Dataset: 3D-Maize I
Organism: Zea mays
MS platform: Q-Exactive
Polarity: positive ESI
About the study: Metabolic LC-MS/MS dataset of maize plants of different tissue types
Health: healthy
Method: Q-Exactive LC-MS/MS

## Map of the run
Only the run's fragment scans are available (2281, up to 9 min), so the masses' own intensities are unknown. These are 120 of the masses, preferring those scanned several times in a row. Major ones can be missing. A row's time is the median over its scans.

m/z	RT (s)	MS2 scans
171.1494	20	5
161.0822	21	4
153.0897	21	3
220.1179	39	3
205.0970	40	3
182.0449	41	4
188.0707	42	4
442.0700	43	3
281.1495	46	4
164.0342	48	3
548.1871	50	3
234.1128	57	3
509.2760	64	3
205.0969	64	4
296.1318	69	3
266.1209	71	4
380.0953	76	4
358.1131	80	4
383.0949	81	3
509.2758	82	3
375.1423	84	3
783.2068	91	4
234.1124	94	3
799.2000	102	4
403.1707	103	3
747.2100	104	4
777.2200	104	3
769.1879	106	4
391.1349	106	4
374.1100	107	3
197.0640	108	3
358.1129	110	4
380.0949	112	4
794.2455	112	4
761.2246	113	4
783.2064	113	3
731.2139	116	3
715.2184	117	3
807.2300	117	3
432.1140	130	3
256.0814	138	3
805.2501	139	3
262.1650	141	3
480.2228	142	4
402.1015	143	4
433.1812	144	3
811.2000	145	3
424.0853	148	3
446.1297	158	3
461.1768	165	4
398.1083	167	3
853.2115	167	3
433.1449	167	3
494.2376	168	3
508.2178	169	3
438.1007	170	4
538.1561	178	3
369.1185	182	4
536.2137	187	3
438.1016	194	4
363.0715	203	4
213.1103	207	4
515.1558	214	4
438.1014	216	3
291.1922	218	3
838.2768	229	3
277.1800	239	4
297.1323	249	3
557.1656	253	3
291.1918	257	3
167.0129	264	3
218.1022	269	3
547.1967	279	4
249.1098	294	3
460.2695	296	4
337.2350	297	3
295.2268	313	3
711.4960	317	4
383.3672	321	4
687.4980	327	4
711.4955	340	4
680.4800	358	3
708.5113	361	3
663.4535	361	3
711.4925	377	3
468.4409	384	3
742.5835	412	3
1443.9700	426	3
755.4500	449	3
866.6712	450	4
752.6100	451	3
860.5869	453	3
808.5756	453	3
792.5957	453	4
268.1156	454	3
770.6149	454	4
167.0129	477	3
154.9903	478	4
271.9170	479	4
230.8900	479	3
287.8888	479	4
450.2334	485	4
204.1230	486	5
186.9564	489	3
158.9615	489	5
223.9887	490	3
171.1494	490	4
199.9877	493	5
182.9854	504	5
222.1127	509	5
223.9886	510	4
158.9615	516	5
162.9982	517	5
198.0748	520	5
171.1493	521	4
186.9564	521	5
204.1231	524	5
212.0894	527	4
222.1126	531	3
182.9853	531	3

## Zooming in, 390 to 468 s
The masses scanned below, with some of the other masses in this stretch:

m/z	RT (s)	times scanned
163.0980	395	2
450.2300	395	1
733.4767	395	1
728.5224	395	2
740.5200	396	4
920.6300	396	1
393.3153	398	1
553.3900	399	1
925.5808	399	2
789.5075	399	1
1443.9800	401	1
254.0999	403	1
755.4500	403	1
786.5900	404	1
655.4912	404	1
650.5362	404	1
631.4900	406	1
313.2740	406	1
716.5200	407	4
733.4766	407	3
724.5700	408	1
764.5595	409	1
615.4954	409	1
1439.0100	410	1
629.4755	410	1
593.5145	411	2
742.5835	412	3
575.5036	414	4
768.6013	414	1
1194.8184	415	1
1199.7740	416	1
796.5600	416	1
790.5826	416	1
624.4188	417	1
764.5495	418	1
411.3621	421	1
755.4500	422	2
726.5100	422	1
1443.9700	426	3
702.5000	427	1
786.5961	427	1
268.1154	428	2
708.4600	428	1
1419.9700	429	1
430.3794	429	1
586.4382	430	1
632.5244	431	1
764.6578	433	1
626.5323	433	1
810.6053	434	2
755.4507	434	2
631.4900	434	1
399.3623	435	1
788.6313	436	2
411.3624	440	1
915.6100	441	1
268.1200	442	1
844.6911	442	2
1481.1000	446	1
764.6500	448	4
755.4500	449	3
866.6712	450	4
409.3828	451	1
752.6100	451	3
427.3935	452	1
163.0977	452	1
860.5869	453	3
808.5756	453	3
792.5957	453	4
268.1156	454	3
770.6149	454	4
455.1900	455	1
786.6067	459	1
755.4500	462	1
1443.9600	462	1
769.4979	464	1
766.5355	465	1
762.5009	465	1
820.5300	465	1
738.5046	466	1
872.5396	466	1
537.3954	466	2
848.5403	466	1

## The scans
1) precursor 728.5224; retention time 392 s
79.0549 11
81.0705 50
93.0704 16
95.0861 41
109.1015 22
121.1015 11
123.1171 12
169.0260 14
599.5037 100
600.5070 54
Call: Likely CCCCCC=CCC=CCCCCCCCC(=O)OCC(COP(=O)(O)OC)OC(=O)CCCCCCCC=CCC=CCCCCC or a close isomer (C40H71O8P, [M+NH4]+). (p = 0.72).
Peaks: 79.0549: C6H7+; 81.0705: C6H9+; 93.0704: C7H9+; 95.0861: C7H11+; 109.1015: C8H13+; 121.1015: C9H13+; 123.1171: C9H15+; 169.0260: C4H10O5P+; 599.5037: C39H67O4+

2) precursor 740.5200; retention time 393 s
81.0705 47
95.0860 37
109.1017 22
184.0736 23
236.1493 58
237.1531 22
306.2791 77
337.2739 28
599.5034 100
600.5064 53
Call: Tentative composition C41H75NO8P+. (p = 0.77).
Peaks: 81.0705: C6H9+; 95.0860: C7H11+; 109.1017: C8H13+; 184.0736: C5H15NO4P+; 236.1493: C10H22NO5+; 306.2791: C20H36NO+; 337.2739: C21H37O3+; 599.5034: C39H67O4+

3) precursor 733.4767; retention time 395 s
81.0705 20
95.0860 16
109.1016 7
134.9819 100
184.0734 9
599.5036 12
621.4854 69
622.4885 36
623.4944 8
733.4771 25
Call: Tentatively CCCCCC=CCC=CCCCCCCCC(=O)OCC(COP(=O)(O)OC)OC(=O)CCCCCCCC=CCC=CCCCCC or a related isomer (C40H71O8P, [M+Na]+). This scan alone may not settle the call. (p = 0.58).
Peaks: 81.0705: C6H9+; 95.0860: C7H11+; 109.1016: C8H13+; 134.9819: CH5NaO4P+; 733.4771: precursor

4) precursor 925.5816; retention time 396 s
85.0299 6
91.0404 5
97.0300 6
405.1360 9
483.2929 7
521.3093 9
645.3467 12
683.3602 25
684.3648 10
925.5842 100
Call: Unassigned.

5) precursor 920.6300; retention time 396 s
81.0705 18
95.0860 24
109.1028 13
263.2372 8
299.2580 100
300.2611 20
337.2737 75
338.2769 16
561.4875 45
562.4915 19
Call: [M+NH4]+ of DGDG 15:0_18:2, C48H86O15 (rule-based lipid annotation). Chain lengths come from the fragments; sn-positions and double-bond positions are open.
Peaks: 81.0705: C6H9+; 95.0860: C7H11+; 263.2372: C18H31O+; 299.2580: C18H35O3+; 337.2737: C21H37O3+; 561.4875: C36H65O4+

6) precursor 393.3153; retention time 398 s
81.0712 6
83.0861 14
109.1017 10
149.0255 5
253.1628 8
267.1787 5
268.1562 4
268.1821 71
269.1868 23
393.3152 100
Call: Fragments with one fitting formula: 109.1017 C8H13+, 83.0861 C6H11+.

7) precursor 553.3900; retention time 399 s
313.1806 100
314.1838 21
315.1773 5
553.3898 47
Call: Ion C30H58NaO5S+, likely [M+Na]+ of C30H58O5S; structure open. (p = 0.71).
Peaks: 313.1806: C15H30NaO3S+; 553.3898: precursor
Structure candidates for C30H58O5S [M+Na]+, most likely first: Didodecyl 3,3'-sulphinylbispropionate, CCCCCCCCCCCCOC(=O)CC[S+]([O-])CCC(=O)OCCCCCCCCCCCC (0.37); something else (0.63)

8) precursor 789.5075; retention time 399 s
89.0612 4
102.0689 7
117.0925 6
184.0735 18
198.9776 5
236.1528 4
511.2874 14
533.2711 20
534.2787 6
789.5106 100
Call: No annotation.

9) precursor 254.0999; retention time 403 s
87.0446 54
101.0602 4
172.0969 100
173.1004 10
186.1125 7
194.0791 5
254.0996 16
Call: Tentatively 2-[acetyl(2-acetyloxyethyl)amino]ethyl acetate, CC(=O)OCCN(CCOC(C)=O)C(C)=O (C10H17NO5, [M+Na]+). (p = 0.65). Likely class: Carboxylic acids and derivatives.
Peaks: 87.0446: C4H7O2+; 101.0602: C5H9O2+; 172.0969: C8H14NO3+ (loss of C2H3NaO2); 186.1125: C9H16NO3+ (loss of CHNaO2); 194.0791: C8H13NNaO3+ (loss of C2H4O2); 254.0996: precursor
Structure candidates for C10H17NO5 [M+Na]+, most likely first: 2-[acetyl(2-acetyloxyethyl)amino]ethyl acetate, CC(=O)OCCN(CCOC(C)=O)C(C)=O (0.65); something else (0.35)

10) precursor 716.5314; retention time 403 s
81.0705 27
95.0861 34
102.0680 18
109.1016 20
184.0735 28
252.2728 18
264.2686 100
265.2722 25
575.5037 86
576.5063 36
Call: Fragments with one fitting formula: 109.1016 C8H13+, 95.0861 C7H11+, 81.0705 C6H9+.

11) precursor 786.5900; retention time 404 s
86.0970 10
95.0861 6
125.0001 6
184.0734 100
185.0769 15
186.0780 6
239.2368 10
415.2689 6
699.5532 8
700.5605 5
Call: Fragments with one fitting formula: 95.0861 C7H11+, 86.0970 C5H12N+.

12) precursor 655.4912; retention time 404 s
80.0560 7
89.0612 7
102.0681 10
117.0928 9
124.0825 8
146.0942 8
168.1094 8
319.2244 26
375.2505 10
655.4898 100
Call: Tentative composition C39H68NaO6+. (p = 0.56).
Peaks: 319.2244: C18H32NaO3+; 375.2505: C21H36NaO4+; 655.4898: precursor

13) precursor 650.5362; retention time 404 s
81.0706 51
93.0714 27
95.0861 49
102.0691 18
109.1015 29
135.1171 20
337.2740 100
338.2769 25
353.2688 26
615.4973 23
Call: Tentative composition C39H72NO6+.
Peaks: 81.0706: C6H9+; 95.0861: C7H11+; 109.1015: C8H13+; 135.1171: C10H15+; 337.2740: C21H37O3+; 353.2688: C21H37O4+; 615.4973: C39H67O5+ (loss of H2O + NH3)

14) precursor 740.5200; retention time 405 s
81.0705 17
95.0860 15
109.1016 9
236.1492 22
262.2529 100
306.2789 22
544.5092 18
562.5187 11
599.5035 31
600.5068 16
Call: Composition C41H75NO8P+; not identified further. This scan alone may not settle the call. (p = 0.94).
Peaks: 81.0705: C6H9+; 95.0860: C7H11+; 109.1016: C8H13+; 236.1492: C10H22NO5+; 262.2529: C18H32N+; 306.2789: C20H36NO+; 544.5092: C36H66NO2+; 562.5187: C36H68NO3+; 599.5035: C39H67O4+

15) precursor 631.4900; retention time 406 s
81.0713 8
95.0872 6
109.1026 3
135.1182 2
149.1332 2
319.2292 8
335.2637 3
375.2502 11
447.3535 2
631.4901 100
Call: Tentative composition C37H68NaO6+.

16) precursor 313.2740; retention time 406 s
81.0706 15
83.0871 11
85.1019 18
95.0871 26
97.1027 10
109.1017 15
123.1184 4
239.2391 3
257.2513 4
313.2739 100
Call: Composition C19H37O3+; not identified further. This scan alone may not settle the call.

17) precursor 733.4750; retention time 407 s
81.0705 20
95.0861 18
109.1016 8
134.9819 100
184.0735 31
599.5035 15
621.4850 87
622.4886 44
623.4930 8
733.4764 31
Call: Fragments with one fitting formula: 109.1016 C8H13+, 95.0861 C7H11+, 81.0705 C6H9+.

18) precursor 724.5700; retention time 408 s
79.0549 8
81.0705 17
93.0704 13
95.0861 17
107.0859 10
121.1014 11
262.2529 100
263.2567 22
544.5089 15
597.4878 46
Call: Tentative composition C42H78NO8+. Another ion of the same compound would help confirm this. (p = 0.68).
Peaks: 79.0549: C6H7+; 81.0705: C6H9+; 93.0704: C7H9+; 95.0861: C7H11+; 107.0859: C8H11+; 121.1014: C9H13+; 262.2529: C18H32N+; 544.5089: C36H66NO2+; 597.4878: C39H65O4+

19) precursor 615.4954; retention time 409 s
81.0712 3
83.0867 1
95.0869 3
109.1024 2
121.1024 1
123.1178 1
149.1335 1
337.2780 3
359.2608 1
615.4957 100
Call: Composition C37H68NaO5+; not identified further. This scan alone may not settle the call.

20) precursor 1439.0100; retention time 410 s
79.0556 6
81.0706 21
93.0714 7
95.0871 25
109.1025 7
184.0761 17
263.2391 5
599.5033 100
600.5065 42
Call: Tentative composition C80H146NO16P2+. Another ion of the same compound would help confirm this. Some main peaks are unassigned, so the spectrum may be mixed.

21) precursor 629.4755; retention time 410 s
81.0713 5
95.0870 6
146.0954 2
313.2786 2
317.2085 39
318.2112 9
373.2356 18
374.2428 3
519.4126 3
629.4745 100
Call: Tentative composition C37H66NaO6+.
Peaks: 317.2085: C18H30NaO3+; 373.2356: C21H34NaO4+; 629.4745: precursor

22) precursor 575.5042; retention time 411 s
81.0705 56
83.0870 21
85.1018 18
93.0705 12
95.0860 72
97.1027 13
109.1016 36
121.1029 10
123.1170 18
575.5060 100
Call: Candidate ion formulas, none certain: C37H67O4+, score 0.79. The first would be C37H66O4 as [M+H]+. Assuming C37H67O4+: peaks explained: 123.1170 C9H15+, 109.1016 C8H13+, 95.0860 C7H11+, 93.0705 C7H9+, 85.1018 C6H13+, 81.0705 C6H9+.

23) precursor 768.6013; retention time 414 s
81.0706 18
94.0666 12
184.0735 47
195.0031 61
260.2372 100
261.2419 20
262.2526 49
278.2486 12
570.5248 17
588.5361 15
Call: Fragments with one fitting formula: 81.0706 C6H9+.

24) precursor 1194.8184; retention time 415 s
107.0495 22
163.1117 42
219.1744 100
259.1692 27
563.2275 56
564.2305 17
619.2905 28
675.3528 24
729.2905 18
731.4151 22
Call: [M+NH4]+ of C73H108O12, probably Antioxidant 1010, CC(C)(C)c1cc(CCC(=O)OCC(COC(=O)CCc2cc(C(C)(C)C)c(O)c(C(C)(C)C)c2)(COC(=O)CCc2cc(C(C)(C)C)c(O)c(C(C)(C)C)c2)COC(=O)CCc2cc(C(C)(C)C)c(O)c(C(C)(C)C)c2)cc(C(C)(C)C)c1O. (p = 0.83).
Peaks: 107.0495: C7H7O+ hydroxybenzyl; 163.1117: C11H15O+; 219.1744: C15H23O+; 259.1692: C17H23O2+; 675.3528: C40H51O9+; 729.2905: C41H45O12+; 731.4151: C44H59O9+
Structure candidates for C73H108O12 [M+NH4]+, most likely first: Antioxidant 1010, CC(C)(C)c1cc(CCC(=O)OCC(COC(=O)CCc2cc(C(C)(C)C)c(O)c(C(C)(C)C)c2)(COC(=O)CCc2cc(C(C)(C)C)c(O)c(C(C)(C)C)c2)COC(=O)CCc2cc(C(C)(C)C)c(O)c(C(C)(C)C)c2)cc(C(C)(C)C)c1O (0.83); something else (0.17)

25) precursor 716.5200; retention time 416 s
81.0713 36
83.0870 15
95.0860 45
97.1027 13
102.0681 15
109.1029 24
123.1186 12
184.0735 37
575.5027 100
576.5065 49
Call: Tentative composition C39H75NO8P+. (p = 0.89). Likely class: Glycerophospholipids. This scan alone may not settle the call.
Peaks: 95.0860: C7H11+; 184.0735: C5H15NO4P+; 575.5027: C37H67O4+

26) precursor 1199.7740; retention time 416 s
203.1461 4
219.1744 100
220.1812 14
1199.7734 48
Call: Appears at about the same time as scan 24, and the two masses fit one molecule, C73H108O12, as [M+NH4]+ there and [M+Na]+ here. Best structure, with high confidence: Antioxidant 1010, CC(C)(C)c1cc(CCC(=O)OCC(COC(=O)CCc2cc(C(C)(C)C)c(O)c(C(C)(C)C)c2)(COC(=O)CCc2cc(C(C)(C)C)c(O)c(C(C)(C)C)c2)COC(=O)CCc2cc(C(C)(C)C)c(O)c(C(C)(C)C)c2)cc(C(C)(C)C)c1O (C73H108O12, [M+Na]+). (p = 0.96).
Peaks: 219.1744: C15H23O+; 1199.7734: precursor
Structure candidates for C73H108O12 [M+Na]+, most likely first: Antioxidant 1010, CC(C)(C)c1cc(CCC(=O)OCC(COC(=O)CCc2cc(C(C)(C)C)c(O)c(C(C)(C)C)c2)(COC(=O)CCc2cc(C(C)(C)C)c(O)c(C(C)(C)C)c2)COC(=O)CCc2cc(C(C)(C)C)c(O)c(C(C)(C)C)c2)cc(C(C)(C)C)c1O (0.96); something else (0.04)

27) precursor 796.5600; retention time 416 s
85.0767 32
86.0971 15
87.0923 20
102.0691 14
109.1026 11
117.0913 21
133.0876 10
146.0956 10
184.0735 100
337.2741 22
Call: Fragments with one fitting formula: 117.0913 C6H13O2+, 87.0923 C4H11N2+, 86.0971 C5H12N+, 85.0767 C4H9N2+.

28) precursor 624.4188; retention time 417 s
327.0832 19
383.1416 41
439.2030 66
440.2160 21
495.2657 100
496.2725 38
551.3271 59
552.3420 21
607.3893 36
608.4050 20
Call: Tentative composition C38H59NO4P+.

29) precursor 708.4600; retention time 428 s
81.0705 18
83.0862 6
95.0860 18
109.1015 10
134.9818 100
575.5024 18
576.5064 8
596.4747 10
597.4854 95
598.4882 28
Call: Fragments with one fitting formula: 109.1015 C8H13+, 95.0860 C7H11+, 83.0862 C6H11+, 81.0705 C6H9+.

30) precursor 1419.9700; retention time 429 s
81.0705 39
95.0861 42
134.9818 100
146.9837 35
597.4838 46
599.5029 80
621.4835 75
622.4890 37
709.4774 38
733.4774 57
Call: Fragments with one fitting formula: 95.0861 C7H11+, 81.0705 C6H9+.

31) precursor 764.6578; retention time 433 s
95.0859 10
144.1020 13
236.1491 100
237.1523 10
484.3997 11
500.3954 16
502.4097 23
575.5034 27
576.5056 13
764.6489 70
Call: Fragments with one fitting formula: 95.0859 C7H11+.

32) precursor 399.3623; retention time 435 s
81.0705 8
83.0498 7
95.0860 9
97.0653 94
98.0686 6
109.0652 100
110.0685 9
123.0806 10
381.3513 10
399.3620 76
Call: Composition C28H47O+; not identified further. (p = 1.00). Likely class: Steroids and steroid derivatives.
Peaks: 81.0705: C6H9+; 83.0498: C5H7O+; 95.0860: C7H11+; 97.0653: C6H9O+; 109.0652: C7H9O+; 123.0806: C8H11O+; 381.3513: C28H45+ (loss of H2O); 399.3620: precursor

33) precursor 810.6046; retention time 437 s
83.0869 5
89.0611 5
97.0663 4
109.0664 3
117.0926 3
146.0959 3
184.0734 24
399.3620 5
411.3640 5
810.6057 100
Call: Level 3: PC 38:4 | C46H84NO8P | [M+H]+.
Peaks: 146.0959: C10H12N+; 184.0734: C5H15NO4P+; 399.3620: C28H47O+; 411.3640: C29H47O+; 810.6057: precursor

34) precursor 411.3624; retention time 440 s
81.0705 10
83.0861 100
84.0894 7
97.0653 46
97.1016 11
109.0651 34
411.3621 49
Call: Composition C29H47O+; not identified further. (p = 1.00). Likely class: Steroids and steroid derivatives.
Peaks: 81.0705: C6H9+; 83.0861: C6H11+; 97.0653: C6H9O+; 97.1016: C7H13+; 109.0651: C7H9O+; 411.3621: precursor

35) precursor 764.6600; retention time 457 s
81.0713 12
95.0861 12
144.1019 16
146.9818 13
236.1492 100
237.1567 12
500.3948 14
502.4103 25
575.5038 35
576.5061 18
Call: Fragments with one fitting formula: 95.0861 C7H11+.

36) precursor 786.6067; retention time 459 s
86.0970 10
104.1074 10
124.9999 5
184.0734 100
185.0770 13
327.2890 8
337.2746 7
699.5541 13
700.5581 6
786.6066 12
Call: Fragments with one fitting formula: 104.1074 C5H14NO+, 86.0970 C5H12N+.

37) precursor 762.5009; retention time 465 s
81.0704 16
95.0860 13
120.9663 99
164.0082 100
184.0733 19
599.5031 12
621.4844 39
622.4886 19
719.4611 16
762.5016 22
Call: Composition C41H74NNaO8P+; not identified further. (p = 0.92). Likely class: Glycerophospholipids.
Peaks: 81.0704: C6H9+; 95.0860: C7H11+; 164.0082: C2H8NNaO4P+; 621.4844: C39H66NaO4+; 719.4611: C39H69NaO8P+ (loss of C2H5N); 762.5016: precursor

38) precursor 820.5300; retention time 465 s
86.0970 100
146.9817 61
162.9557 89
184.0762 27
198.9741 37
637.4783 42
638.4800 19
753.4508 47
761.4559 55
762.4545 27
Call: Neutral losses: C3H9N to 761.4559. Fragments with one fitting formula: 86.0970 C5H12N+.

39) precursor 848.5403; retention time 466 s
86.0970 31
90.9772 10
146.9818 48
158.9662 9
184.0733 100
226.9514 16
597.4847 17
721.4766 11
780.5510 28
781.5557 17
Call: Composition C45H80NNaO10P+; not identified further. Another ion of the same compound would help confirm this. (p = 0.90).
Peaks: 86.0970: C5H12N+; 146.9818: C2H5NaO4P+

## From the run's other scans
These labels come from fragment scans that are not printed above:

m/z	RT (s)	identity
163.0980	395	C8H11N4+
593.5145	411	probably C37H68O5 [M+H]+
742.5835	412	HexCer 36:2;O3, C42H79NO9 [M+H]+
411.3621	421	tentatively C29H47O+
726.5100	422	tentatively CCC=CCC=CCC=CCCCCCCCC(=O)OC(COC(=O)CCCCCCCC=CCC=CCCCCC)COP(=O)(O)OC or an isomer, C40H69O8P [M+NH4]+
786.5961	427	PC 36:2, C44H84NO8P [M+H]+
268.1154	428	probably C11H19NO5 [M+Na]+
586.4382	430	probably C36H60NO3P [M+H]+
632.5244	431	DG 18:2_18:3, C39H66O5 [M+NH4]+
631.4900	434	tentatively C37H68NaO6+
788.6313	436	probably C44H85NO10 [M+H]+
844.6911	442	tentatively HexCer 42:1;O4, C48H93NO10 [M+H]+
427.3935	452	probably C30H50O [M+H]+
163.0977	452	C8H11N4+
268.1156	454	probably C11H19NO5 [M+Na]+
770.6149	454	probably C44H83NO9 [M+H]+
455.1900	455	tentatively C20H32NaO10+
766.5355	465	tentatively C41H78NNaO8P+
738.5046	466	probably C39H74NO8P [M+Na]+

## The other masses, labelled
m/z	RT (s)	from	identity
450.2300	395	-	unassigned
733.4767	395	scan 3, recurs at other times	tentatively CCCCCC=CCC=CCCCCCCCC(=O)OCC(COP(=O)(O)OC)OC(=O)CCCCCCCC=CCC=CCCCCC or an isomer, C40H71O8P [M+Na]+ (perhaps background, or a peak's tail)
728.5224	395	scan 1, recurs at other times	likely CCCCCC=CCC=CCCCCCCCC(=O)OCC(COP(=O)(O)OC)OC(=O)CCCCCCCC=CCC=CCCCCC or an isomer, C40H71O8P [M+NH4]+ (perhaps background, or a peak's tail)
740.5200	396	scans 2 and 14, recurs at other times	tentatively C41H75NO8P+ (perhaps background, or a peak's tail)
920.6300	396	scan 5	DGDG 15:0_18:2, C48H86O15 [M+NH4]+
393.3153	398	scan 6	unassigned
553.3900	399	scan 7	probably C30H58O5S [M+Na]+
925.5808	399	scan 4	unassigned
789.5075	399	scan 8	unassigned
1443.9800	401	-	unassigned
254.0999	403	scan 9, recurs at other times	tentatively 2-[acetyl(2-acetyloxyethyl)amino]ethyl acetate, C10H17NO5 [M+Na]+, usually a lab contaminant (perhaps background, or a peak's tail)
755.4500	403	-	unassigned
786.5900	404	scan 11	unassigned
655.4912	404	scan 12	tentatively C39H68NaO6+
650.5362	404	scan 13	tentatively C39H72NO6+
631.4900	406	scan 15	tentatively C37H68NaO6+
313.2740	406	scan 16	probably C19H37O3+
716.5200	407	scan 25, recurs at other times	tentatively C39H75NO8P+ (perhaps background, or a peak's tail)
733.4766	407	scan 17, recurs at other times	unassigned (perhaps background, or a peak's tail)
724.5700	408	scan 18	tentatively C42H78NO8+
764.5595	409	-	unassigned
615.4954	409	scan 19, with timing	probably [M+Na]+ of the molecule that gives 593.5145 (C37H68O5)
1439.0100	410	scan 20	tentatively C80H146NO16P2+ (the spectrum may be mixed)
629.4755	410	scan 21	tentatively C37H66NaO6+
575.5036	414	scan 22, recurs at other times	unassigned (perhaps background, or a peak's tail)
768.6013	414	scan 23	unassigned
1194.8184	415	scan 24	likely Antioxidant 1010, C73H108O12 [M+NH4]+, usually a lab contaminant
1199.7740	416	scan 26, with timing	probably [M+Na]+ of the molecule that gives 1194.8184 (likely Antioxidant 1010), usually a lab contaminant
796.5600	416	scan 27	unassigned
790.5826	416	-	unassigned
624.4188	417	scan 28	tentatively C38H59NO4P+
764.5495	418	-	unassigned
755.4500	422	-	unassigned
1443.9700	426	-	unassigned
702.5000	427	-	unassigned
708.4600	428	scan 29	unassigned
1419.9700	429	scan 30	unassigned
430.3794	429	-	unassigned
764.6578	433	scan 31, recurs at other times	unassigned (perhaps background, or a peak's tail)
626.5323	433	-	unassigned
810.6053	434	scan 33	PC 38:4, C46H84NO8P [M+H]+
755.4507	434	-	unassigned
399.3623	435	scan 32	C28H47O+
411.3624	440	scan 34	C29H47O+
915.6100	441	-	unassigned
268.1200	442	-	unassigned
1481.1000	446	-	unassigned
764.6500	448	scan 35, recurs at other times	unassigned (perhaps background, or a peak's tail)
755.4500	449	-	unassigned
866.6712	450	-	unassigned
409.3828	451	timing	probably [M+H-H2O]+ of the molecule that gives 427.3935 (C30H50O)
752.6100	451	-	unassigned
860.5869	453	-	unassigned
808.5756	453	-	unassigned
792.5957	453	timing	probably [M+Na]+ of the molecule that gives 770.6149 (C44H83NO9)
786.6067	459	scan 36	unassigned
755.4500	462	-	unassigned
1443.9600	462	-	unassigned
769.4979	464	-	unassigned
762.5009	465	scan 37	C41H74NNaO8P+
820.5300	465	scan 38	unassigned
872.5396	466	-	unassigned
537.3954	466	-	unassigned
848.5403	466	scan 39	probably C45H80NNaO10P+

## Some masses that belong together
- At 411 s, 2 masses probably come from one molecule, C37H68O5: 593.5145 [M+H]+ and 615.4954 [M+Na]+.
- At 415 s, 2 masses probably come from one molecule, likely Antioxidant 1010 (C73H108O12), usually a lab contaminant: 1194.8184 [M+NH4]+ and 1199.7740 [M+Na]+.
- At 452 s, 2 masses probably come from one molecule, C30H50O: 427.3935 [M+H]+ and 409.3828 [M+H-H2O]+.
- At 454 s, 2 masses probably come from one molecule, C44H83NO9: 770.6149 [M+H]+ and 792.5957 [M+Na]+.